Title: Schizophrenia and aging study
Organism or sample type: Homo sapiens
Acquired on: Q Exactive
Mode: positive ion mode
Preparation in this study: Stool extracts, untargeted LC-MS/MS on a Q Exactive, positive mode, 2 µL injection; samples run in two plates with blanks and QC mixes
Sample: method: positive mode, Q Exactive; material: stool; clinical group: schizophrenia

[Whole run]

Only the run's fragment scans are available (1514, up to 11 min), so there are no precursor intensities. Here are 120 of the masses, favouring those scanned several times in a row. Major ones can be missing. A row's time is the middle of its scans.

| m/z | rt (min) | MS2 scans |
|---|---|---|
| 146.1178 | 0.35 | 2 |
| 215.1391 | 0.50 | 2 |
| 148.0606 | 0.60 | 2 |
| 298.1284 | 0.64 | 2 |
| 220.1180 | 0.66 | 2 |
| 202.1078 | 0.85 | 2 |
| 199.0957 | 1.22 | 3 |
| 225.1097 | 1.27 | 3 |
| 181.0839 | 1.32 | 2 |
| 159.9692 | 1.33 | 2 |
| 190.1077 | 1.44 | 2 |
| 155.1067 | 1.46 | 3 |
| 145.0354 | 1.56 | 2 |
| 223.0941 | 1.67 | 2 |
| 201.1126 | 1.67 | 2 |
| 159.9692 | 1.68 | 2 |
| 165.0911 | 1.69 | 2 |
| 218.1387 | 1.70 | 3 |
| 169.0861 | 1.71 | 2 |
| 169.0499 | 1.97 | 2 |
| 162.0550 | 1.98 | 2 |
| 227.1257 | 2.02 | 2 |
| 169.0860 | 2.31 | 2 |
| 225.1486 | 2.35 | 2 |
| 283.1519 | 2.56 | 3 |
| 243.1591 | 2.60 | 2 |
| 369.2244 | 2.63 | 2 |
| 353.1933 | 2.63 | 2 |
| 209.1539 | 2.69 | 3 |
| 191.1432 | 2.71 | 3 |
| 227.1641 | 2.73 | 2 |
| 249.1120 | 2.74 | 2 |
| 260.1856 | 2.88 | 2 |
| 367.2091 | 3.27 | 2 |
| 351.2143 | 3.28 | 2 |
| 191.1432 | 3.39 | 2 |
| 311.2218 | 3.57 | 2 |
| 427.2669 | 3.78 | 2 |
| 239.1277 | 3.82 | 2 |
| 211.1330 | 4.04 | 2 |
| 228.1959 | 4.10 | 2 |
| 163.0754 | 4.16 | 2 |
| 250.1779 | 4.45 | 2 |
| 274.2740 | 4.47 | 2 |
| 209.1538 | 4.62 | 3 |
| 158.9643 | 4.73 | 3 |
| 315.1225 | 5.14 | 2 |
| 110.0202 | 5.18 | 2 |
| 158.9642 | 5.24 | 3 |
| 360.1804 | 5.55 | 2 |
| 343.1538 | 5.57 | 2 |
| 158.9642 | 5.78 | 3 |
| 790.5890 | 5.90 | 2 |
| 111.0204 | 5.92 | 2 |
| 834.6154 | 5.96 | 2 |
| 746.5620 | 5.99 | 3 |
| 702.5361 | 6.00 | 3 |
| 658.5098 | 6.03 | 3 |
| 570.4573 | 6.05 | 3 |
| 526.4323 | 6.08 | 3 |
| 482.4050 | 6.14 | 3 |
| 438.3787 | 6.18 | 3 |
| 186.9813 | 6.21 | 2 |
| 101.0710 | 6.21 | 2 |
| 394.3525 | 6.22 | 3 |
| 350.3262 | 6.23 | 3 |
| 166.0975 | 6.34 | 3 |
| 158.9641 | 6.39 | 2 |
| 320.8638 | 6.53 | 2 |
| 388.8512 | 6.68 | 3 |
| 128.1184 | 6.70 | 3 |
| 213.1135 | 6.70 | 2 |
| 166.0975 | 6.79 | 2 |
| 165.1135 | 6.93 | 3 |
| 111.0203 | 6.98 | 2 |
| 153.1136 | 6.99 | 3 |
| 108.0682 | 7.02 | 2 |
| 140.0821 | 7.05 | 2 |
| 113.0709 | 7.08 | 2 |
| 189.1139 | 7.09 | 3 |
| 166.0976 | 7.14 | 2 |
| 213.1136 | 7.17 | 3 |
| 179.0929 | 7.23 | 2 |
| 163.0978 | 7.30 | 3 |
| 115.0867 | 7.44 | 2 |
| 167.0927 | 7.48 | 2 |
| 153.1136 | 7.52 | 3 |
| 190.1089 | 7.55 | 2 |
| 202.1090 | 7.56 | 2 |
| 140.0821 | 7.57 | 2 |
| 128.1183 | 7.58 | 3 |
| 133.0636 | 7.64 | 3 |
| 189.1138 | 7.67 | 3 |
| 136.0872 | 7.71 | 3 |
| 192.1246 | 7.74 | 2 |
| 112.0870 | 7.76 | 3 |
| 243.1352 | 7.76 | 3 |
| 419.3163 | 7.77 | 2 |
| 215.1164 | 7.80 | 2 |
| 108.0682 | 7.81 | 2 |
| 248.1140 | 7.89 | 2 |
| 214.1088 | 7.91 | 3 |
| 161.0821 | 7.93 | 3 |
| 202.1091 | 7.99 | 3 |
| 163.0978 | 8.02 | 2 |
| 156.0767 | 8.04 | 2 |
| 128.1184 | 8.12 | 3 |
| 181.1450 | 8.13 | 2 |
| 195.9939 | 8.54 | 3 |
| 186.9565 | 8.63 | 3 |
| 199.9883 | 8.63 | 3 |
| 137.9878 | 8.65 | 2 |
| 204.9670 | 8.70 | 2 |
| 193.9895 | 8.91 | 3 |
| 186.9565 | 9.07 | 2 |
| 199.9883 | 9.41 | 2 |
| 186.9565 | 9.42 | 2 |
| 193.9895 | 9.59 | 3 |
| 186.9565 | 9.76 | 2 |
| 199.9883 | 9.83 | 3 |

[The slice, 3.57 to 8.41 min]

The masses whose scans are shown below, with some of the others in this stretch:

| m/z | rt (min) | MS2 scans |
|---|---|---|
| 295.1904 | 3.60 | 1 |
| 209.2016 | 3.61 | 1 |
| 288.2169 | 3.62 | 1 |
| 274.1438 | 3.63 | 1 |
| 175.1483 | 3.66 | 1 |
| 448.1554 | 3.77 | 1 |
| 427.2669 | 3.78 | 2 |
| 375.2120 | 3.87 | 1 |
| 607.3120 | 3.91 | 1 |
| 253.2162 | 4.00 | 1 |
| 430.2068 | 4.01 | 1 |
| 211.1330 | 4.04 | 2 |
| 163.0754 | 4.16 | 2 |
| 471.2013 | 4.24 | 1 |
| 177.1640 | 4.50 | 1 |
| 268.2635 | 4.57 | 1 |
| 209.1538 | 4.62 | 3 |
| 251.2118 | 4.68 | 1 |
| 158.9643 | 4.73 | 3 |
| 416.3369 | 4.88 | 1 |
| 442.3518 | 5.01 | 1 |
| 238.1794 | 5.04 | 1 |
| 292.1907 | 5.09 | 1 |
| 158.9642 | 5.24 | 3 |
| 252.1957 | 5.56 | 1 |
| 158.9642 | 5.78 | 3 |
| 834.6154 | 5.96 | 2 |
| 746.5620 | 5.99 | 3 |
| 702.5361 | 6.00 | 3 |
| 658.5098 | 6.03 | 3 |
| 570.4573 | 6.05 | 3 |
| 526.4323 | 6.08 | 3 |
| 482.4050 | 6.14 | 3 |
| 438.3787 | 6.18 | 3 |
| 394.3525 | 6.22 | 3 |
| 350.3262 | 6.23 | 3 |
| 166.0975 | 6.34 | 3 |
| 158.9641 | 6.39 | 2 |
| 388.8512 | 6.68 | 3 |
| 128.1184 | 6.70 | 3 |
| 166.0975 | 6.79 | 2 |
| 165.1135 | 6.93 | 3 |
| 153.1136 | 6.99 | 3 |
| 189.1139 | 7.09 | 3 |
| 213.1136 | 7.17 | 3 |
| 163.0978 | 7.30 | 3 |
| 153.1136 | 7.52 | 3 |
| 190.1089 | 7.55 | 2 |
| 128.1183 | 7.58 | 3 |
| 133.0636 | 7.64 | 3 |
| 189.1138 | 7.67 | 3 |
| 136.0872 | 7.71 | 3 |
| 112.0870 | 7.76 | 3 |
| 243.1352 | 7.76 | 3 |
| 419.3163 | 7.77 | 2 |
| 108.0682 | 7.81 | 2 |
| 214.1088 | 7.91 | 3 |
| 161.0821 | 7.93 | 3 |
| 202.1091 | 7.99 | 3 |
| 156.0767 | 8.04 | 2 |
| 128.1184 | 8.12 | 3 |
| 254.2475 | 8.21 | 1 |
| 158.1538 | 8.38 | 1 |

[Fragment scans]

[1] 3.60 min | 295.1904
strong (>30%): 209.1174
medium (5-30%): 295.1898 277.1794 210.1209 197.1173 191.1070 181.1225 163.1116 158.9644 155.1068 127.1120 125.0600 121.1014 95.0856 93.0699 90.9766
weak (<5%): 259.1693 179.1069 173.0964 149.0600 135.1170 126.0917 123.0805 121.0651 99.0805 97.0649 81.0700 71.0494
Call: The ion is C17H27O4+.
Fragment ions: 295.1898: precursor; 277.1794: C17H25O3+; 209.1174: C12H17O3+; 197.1173: C11H17O3+; 191.1070: C12H15O2+; 181.1225: C11H17O2+; 163.1116: C11H15O+; 155.1068: C9H15O2+; 135.1170: C10H15+; 127.1120: C8H15O+; 125.0600: C7H9O2+; 121.1014: C9H13+; 97.0649: C6H9O+; 95.0856: C7H11+; 93.0699: C7H9+; 81.0700: C6H9+; 71.0494: C4H7O+

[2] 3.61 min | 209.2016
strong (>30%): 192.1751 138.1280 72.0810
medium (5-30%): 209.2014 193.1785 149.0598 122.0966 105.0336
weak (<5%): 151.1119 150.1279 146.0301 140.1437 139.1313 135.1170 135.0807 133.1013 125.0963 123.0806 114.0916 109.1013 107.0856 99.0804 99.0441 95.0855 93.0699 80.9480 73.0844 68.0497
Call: C13H25N2+; most likely C13H24N2 as [M+H]+. No structure assigned.
Fragment ions: 209.2014: precursor; 192.1751: C13H22N+; 138.1280: C9H16N+; 122.0966: C8H12N+; 72.0810: C4H10N+

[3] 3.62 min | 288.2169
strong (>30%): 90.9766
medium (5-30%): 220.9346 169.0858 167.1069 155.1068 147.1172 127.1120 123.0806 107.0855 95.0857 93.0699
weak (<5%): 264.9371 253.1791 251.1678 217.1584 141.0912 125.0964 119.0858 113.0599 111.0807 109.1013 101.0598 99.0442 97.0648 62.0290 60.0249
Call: C15H30NO4+; most likely C15H26O4 as [M+NH4]+. No structure assigned. Much of the strong signal is not assigned to this ion.

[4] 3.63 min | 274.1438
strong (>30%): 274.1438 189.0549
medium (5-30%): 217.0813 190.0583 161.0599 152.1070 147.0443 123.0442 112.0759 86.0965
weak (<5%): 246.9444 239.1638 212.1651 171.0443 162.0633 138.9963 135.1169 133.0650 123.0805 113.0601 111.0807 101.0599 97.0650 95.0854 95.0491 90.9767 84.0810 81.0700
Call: Tentatively O=C(C=CC=Cc1ccc(O)c(O)c1)N1CCCCC1 (C16H19NO3, [M+H]+).
Chance of each structure for C16H19NO3 [M+H]+: O=C(C=CC=Cc1ccc(O)c(O)c1)N1CCCCC1 63%; none of these 37%
Fragment ions: 274.1438: precursor; 189.0549: C11H9O3+; 171.0443: C11H7O2+; 161.0599: C10H9O2+; 152.1070: C9H14NO+; 147.0443: C9H7O2+; 133.0650: C9H9O+; 123.0442: C7H7O2+; 112.0759: C6H10NO+; 111.0807: C7H11O+; 97.0650: C6H9O+; 95.0854: C7H11+; 86.0965: C5H12N+; 84.0810: C5H10N+

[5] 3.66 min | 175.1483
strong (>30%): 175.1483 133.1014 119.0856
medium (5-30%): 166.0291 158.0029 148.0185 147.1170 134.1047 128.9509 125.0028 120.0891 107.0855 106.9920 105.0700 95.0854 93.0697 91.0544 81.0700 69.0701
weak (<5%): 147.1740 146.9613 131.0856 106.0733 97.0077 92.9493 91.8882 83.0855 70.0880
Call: The ion is C13H19+.
Fragment ions: 175.1483: precursor; 147.1170: C11H15+; 133.1014: C10H13+; 131.0856: C10H11+; 119.0856: C9H11+; 107.0855: C8H11+; 105.0700: C8H9+; 95.0854: C7H11+; 93.0697: C7H9+; 91.0544: C7H7+; 83.0855: C6H11+; 81.0700: C6H9+; 69.0701: C5H9+

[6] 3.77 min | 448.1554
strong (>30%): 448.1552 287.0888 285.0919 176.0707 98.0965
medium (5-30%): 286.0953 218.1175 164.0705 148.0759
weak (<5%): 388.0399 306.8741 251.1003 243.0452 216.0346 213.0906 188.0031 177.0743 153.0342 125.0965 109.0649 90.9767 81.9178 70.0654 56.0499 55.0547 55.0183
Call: [M+H]+, C23H27Cl2N3O2, O=C1CCc2ccc(OCCCCN3CCN(c4cccc(Cl)c4Cl)CC3)cc2N1, Aripiprazole [level 2]. Class: Organoheterocyclic compounds > Diazinanes.
Fragment ions: 448.1552: precursor; 285.0919: C14H19Cl2N2+ from *CCCCN1CCN(c2cccc(Cl)c2Cl)CC1; 218.1175: C13H16NO2+ from *CCCCOc1ccc2c(c1)NC(=O)CC2; 188.0031: C8H8Cl2N+; 176.0707: C10H10NO2+ from *COc1ccc2c(c1)NC(=O)CC2; 164.0705: C9H10NO2+ from *Oc1ccc2c(c1)NC(=O)CC2; 148.0759: C9H10NO+ from *c1ccc2c(c1)NC(=O)CC2; 98.0965: C6H12N+; 70.0654: C4H8N+; 56.0499: C3H6N+; 55.0547: C4H7+; 55.0183: C3H3O+

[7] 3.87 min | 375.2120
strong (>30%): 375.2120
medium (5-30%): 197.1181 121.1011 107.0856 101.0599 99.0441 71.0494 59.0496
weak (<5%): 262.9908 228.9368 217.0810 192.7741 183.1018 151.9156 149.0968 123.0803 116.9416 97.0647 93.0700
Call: Low-mass fragments fit 123.0803 C8H11O+, 121.1011 C9H13+, 107.0856 C8H11+, 101.0599 C5H9O2+, 99.0441 C5H7O2+, 97.0647 C6H9O+, 93.0700 C7H9+, 71.0494 C4H7O+, 59.0496 C3H7O+. Tentative formulas, best first: C17H31N2O7+ 0.08. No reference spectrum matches.

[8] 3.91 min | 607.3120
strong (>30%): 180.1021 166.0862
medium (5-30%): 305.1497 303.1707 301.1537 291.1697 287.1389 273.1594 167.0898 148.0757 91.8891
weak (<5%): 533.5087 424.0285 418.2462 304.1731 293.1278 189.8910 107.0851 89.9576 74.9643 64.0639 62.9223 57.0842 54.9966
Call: C33H43N4O7+; most likely C33H42N4O7 as [M+H]+. No structure assigned. Class: Tetrapyrroles and derivatives.
Fragment ions: 305.1497: C16H21N2O4+; 303.1707: C17H23N2O3+; 293.1278: C18H17N2O2+; 291.1697: C16H23N2O3+; 287.1389: C16H19N2O3+; 273.1594: C16H21N2O2+; 180.1021: C10H14NO2+; 166.0862: C9H12NO2+; 148.0757: C9H10NO+

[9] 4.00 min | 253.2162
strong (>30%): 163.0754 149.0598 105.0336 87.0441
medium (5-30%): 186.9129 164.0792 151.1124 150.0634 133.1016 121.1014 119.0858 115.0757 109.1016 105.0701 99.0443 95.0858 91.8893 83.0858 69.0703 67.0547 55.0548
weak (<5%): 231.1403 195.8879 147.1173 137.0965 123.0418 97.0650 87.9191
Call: Best ion formula, uncertain: C16H29O2+. Much of the strong signal is not assigned to this ion.

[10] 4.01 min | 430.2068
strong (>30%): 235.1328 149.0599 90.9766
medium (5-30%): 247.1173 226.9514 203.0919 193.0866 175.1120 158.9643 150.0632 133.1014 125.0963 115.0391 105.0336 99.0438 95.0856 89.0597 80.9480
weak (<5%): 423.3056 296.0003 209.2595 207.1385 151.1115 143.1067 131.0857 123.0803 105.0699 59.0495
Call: C20H32NO9+; most likely C20H28O9 as [M+NH4]+. No structure assigned. Class: Benzene and substituted derivatives.
Chance of each structure for C20H28O9 [M+NH4]+: O=C(CCCC(=O)OCCOCCOC(=O)c1ccccc1)OCCOCCO (in silico) 12%; none of these 88%
Fragment ions: 247.1173: C11H19O6+; 235.1328: C14H19O3+; 203.0919: C9H15O5+; 193.0866: C11H13O3+; 175.1120: C12H15O+; 149.0599: C9H9O2+; 143.1067: C8H15O2+; 133.1014: C10H13+; 131.0857: C10H11+; 125.0963: C8H13O+; 123.0803: C8H11O+; 115.0391: C5H7O3+; 105.0336: C7H5O+; 99.0438: C5H7O2+; 95.0856: C7H11+; 89.0597: C4H9O2+; 59.0495: C3H7O+

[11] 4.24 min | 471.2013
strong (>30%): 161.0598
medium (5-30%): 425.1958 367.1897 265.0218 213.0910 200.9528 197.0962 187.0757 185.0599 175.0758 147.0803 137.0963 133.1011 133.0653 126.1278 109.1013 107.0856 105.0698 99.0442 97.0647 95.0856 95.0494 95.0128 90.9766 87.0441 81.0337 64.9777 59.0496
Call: The ion is C26H31O8+.
Fragment ions: 425.1958: C25H29O6+; 367.1897: C23H27O4+; 213.0910: C14H13O2+; 197.0962: C14H13O+; 187.0757: C12H11O2+; 185.0599: C12H9O2+; 175.0758: C11H11O2+; 161.0598: C10H9O2+; 147.0803: C10H11O+; 137.0963: C9H13O+; 133.1011: C10H13+; 133.0653: C9H9O+; 109.1013: C8H13+; 107.0856: C8H11+; 105.0698: C8H9+; 99.0442: C5H7O2+; 97.0647: C6H9O+; 95.0856: C7H11+; 95.0494: C6H7O+; 95.0128: C5H3O2+; 87.0441: C4H7O2+; 81.0337: C5H5O+; 59.0496: C3H7O+

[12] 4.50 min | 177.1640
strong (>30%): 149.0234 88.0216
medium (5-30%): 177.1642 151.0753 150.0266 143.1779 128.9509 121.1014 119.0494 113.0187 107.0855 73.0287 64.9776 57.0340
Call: Best ion formula, uncertain: C13H21+. May be an in-source fragment. Much of the strong signal is not assigned to this ion.

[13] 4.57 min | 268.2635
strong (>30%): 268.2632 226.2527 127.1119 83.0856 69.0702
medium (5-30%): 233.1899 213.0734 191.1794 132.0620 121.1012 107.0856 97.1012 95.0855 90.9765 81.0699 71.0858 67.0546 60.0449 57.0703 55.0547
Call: The ion is C17H34NO+.
Fragment ions: 268.2632: precursor; 226.2527: C15H32N+; 191.1794: C14H23+; 127.1119: C8H15O+; 121.1012: C9H13+; 107.0856: C8H11+; 97.1012: C7H13+; 95.0855: C7H11+; 83.0856: C6H11+; 81.0699: C6H9+; 71.0858: C5H11+; 69.0702: C5H9+; 67.0546: C5H7+; 60.0449: C2H6NO+; 57.0703: C4H9+; 55.0547: C4H7+

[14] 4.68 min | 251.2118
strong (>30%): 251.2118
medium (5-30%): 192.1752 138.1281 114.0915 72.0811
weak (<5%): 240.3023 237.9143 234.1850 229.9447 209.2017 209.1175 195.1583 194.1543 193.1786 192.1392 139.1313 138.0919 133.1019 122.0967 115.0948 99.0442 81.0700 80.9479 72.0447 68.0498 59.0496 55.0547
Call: C15H27N2O+; most likely C15H26N2O as [M+H]+. No structure assigned.
Fragment ions: 251.2118: precursor; 209.2017: C13H25N2+; 194.1543: C12H20NO+; 192.1752: C13H22N+; 138.1281: C9H16N+; 122.0967: C8H12N+; 114.0915: C6H12NO+; 72.0811: C4H10N+; 72.0447: C3H6NO+

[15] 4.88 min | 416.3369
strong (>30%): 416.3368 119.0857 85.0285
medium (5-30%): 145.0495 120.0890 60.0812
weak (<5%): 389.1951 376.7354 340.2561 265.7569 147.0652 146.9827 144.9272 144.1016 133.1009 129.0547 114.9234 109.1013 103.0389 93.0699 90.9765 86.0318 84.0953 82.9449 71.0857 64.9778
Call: Level 3: CAR 16:0;O | C23H45NO5 | [M+H]+. The places of the oxygens and of any double bond are not determined.
Fragment ions: 416.3368: precursor; 145.0495: C6H9O4+; 129.0547: C6H9O3+; 119.0857: C9H11+; 103.0389: C4H7O3+; 85.0285: C4H5O2+; 60.0812: C3H10N+

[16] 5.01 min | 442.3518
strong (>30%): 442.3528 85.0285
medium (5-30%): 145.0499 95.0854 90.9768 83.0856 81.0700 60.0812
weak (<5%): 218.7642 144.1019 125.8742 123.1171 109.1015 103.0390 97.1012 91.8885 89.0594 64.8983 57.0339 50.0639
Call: CAR 18:1;O, C25H47NO5, [M+H]+; acylcarnitine by its class-specific fragments. Only the carbons, unsaturation and extra oxygens of the chain are known.
Fragment ions: 442.3528: precursor; 145.0499: C6H9O4+; 123.1171: C9H15+; 109.1015: C8H13+; 103.0390: C4H7O3+; 95.0854: C7H11+; 85.0285: C4H5O2+; 83.0856: C6H11+; 81.0700: C6H9+; 60.0812: C3H10N+

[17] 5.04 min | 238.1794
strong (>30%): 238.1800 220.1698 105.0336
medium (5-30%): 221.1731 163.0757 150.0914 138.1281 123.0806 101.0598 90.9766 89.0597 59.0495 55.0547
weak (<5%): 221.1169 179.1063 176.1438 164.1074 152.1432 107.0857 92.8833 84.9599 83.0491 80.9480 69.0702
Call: Best ion formula, uncertain: C14H24NO2+.
Fragment ions: 238.1800: precursor; 220.1698: C14H22NO+; 179.1063: C11H15O2+; 176.1438: C12H18N+; 164.1074: C10H14NO+; 152.1432: C10H18N+; 150.0914: C9H12NO+; 138.1281: C9H16N+; 123.0806: C8H11O+; 107.0857: C8H11+; 105.0336: C7H5O+; 101.0598: C5H9O2+; 83.0491: C5H7O+; 69.0702: C5H9+; 59.0495: C3H7O+; 55.0547: C4H7+

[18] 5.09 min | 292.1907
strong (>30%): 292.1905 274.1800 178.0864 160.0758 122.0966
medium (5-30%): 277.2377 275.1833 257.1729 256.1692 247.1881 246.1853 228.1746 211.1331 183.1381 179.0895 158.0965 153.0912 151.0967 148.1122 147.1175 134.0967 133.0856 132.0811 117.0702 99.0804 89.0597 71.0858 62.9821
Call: C17H26NO3+; most likely C17H25NO3 as [M+H]+. No structure assigned.
Fragment ions: 292.1905: precursor; 274.1800: C17H24NO2+; 256.1692: C17H22NO+; 246.1853: C16H24NO+; 228.1746: C16H22N+; 211.1331: C12H19O3+; 183.1381: C11H19O2+; 178.0864: C10H12NO2+; 160.0758: C10H10NO+; 158.0965: C11H12N+; 153.0912: C9H13O2+; 148.1122: C10H14N+; 147.1175: C11H15+; 134.0967: C9H12N+; 132.0811: C9H10N+; 122.0966: C8H12N+; 117.0702: C9H9+; 99.0804: C6H11O+; 71.0858: C5H11+

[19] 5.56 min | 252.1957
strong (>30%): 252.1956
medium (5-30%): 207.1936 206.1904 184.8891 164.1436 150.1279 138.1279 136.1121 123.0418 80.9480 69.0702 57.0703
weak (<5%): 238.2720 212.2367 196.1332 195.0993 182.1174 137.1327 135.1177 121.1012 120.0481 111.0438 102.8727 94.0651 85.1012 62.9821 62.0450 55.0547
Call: The ion is C15H26NO2+.
Fragment ions: 252.1956: precursor; 206.1904: C14H24N+; 196.1332: C11H18NO2+; 182.1174: C10H16NO2+; 164.1436: C11H18N+; 150.1279: C10H16N+; 138.1279: C9H16N+; 137.1327: C10H17+; 136.1121: C9H14N+; 135.1177: C10H15+; 121.1012: C9H13+; 111.0438: C6H7O2+; 94.0651: C6H8N+; 85.1012: C6H13+; 69.0702: C5H9+; 57.0703: C4H9+; 55.0547: C4H7+

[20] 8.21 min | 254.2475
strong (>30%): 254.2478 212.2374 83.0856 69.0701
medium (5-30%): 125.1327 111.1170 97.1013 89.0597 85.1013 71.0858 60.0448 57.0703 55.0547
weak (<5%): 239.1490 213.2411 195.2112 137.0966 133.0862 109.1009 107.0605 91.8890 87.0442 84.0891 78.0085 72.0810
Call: The ion is C16H32NO+.
Chance of each structure: N-[(Z)-tetradec-9-enyl]acetamide, CCCCC=CCCCCCCCCNC(C)=O as [M+H]+ 18%; N-(3-hydroxytetradecan-2-yl)acetamide, CCCCCCCCCCCC(O)C(C)NC(C)=O as [M+H-H2O]+ 11%; none of these 71%
Fragment ions: 254.2478: precursor; 212.2374: C14H30N+; 195.2112: C14H27+; 137.0966: C9H13O+; 125.1327: C9H17+; 111.1170: C8H15+; 109.1009: C8H13+; 97.1013: C7H13+; 85.1013: C6H13+; 83.0856: C6H11+; 72.0810: C4H10N+; 71.0858: C5H11+; 69.0701: C5H9+; 60.0448: C2H6NO+; 57.0703: C4H9+; 55.0547: C4H7+

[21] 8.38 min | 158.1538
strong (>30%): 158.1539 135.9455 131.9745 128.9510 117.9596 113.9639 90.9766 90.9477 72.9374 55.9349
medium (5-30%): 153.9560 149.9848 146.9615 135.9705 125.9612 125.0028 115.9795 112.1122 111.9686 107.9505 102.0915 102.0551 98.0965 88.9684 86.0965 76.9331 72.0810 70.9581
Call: C9H20NO+; most likely C9H19NO as [M+H]+. No structure assigned. Much of the strong signal is not assigned to this ion.

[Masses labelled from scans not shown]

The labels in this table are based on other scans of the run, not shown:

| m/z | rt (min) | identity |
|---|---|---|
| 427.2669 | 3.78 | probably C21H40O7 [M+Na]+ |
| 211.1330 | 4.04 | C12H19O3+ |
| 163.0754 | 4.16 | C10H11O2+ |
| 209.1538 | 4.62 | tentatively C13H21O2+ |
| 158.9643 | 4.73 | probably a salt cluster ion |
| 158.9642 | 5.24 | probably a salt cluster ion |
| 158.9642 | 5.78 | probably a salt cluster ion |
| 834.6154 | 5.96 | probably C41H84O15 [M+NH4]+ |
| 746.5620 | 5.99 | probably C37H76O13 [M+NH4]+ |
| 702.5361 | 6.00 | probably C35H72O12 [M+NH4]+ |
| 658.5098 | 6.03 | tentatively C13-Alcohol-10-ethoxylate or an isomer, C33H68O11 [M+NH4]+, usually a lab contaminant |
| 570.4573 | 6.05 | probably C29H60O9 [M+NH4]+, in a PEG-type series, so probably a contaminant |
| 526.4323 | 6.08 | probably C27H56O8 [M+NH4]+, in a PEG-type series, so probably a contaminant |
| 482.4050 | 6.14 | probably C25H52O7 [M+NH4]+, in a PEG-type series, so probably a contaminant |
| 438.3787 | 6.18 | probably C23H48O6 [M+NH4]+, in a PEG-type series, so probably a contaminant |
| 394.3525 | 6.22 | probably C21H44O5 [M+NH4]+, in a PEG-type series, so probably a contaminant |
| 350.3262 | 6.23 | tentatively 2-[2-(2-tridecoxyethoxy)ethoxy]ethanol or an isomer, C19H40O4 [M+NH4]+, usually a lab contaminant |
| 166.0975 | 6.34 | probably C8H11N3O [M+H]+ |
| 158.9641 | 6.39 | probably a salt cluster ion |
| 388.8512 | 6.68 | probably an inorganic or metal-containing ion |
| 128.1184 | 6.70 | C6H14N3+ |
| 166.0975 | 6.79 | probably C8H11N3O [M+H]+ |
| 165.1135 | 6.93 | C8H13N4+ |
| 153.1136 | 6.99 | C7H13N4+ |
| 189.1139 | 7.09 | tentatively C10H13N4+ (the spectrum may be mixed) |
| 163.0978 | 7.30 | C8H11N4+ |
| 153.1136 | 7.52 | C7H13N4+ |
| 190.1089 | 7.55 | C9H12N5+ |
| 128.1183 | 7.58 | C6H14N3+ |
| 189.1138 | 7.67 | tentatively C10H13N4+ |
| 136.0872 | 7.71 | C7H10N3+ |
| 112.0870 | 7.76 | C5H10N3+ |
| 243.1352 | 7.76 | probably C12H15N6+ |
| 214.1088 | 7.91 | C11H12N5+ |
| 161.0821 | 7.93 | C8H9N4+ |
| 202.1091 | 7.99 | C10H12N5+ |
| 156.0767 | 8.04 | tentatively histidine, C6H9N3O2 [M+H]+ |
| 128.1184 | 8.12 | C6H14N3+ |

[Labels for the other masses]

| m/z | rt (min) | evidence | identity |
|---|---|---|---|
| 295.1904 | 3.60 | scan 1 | C17H27O4+ |
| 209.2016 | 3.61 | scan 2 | probably C13H24N2 [M+H]+ |
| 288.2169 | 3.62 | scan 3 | probably C15H26O4 [M+NH4]+ (the spectrum may be mixed) |
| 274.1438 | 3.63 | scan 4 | tentatively O=C(C=CC=Cc1ccc(O)c(O)c1)N1CCCCC1, C16H19NO3 [M+H]+ |
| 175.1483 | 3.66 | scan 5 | C13H19+ |
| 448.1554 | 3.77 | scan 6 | putatively Aripiprazole, C23H27Cl2N3O2 [M+H]+ |
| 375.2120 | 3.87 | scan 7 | unassigned |
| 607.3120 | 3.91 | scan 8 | probably C33H42N4O7 [M+H]+ |
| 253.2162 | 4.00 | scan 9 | tentatively C16H29O2+ (the spectrum may be mixed) |
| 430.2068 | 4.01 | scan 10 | probably C20H28O9 [M+NH4]+ |
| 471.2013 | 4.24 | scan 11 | C26H31O8+ |
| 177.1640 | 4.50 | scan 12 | tentatively C13H21+ (the spectrum may be mixed) |
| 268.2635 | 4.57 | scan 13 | C17H34NO+ |
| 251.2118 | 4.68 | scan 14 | probably C15H26N2O [M+H]+ |
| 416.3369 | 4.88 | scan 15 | CAR 16:0;O, C23H45NO5 [M+H]+ |
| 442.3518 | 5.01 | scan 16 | CAR 18:1;O, C25H47NO5 [M+H]+ |
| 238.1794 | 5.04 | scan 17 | tentatively C14H24NO2+ |
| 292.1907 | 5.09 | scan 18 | probably C17H25NO3 [M+H]+ |
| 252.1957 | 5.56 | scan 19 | C15H26NO2+ |
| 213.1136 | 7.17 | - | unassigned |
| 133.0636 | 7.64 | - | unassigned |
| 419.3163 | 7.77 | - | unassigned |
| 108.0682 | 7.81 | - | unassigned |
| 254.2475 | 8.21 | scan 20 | C16H32NO+ |
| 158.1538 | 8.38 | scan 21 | probably C9H19NO [M+H]+ (the spectrum may be mixed) |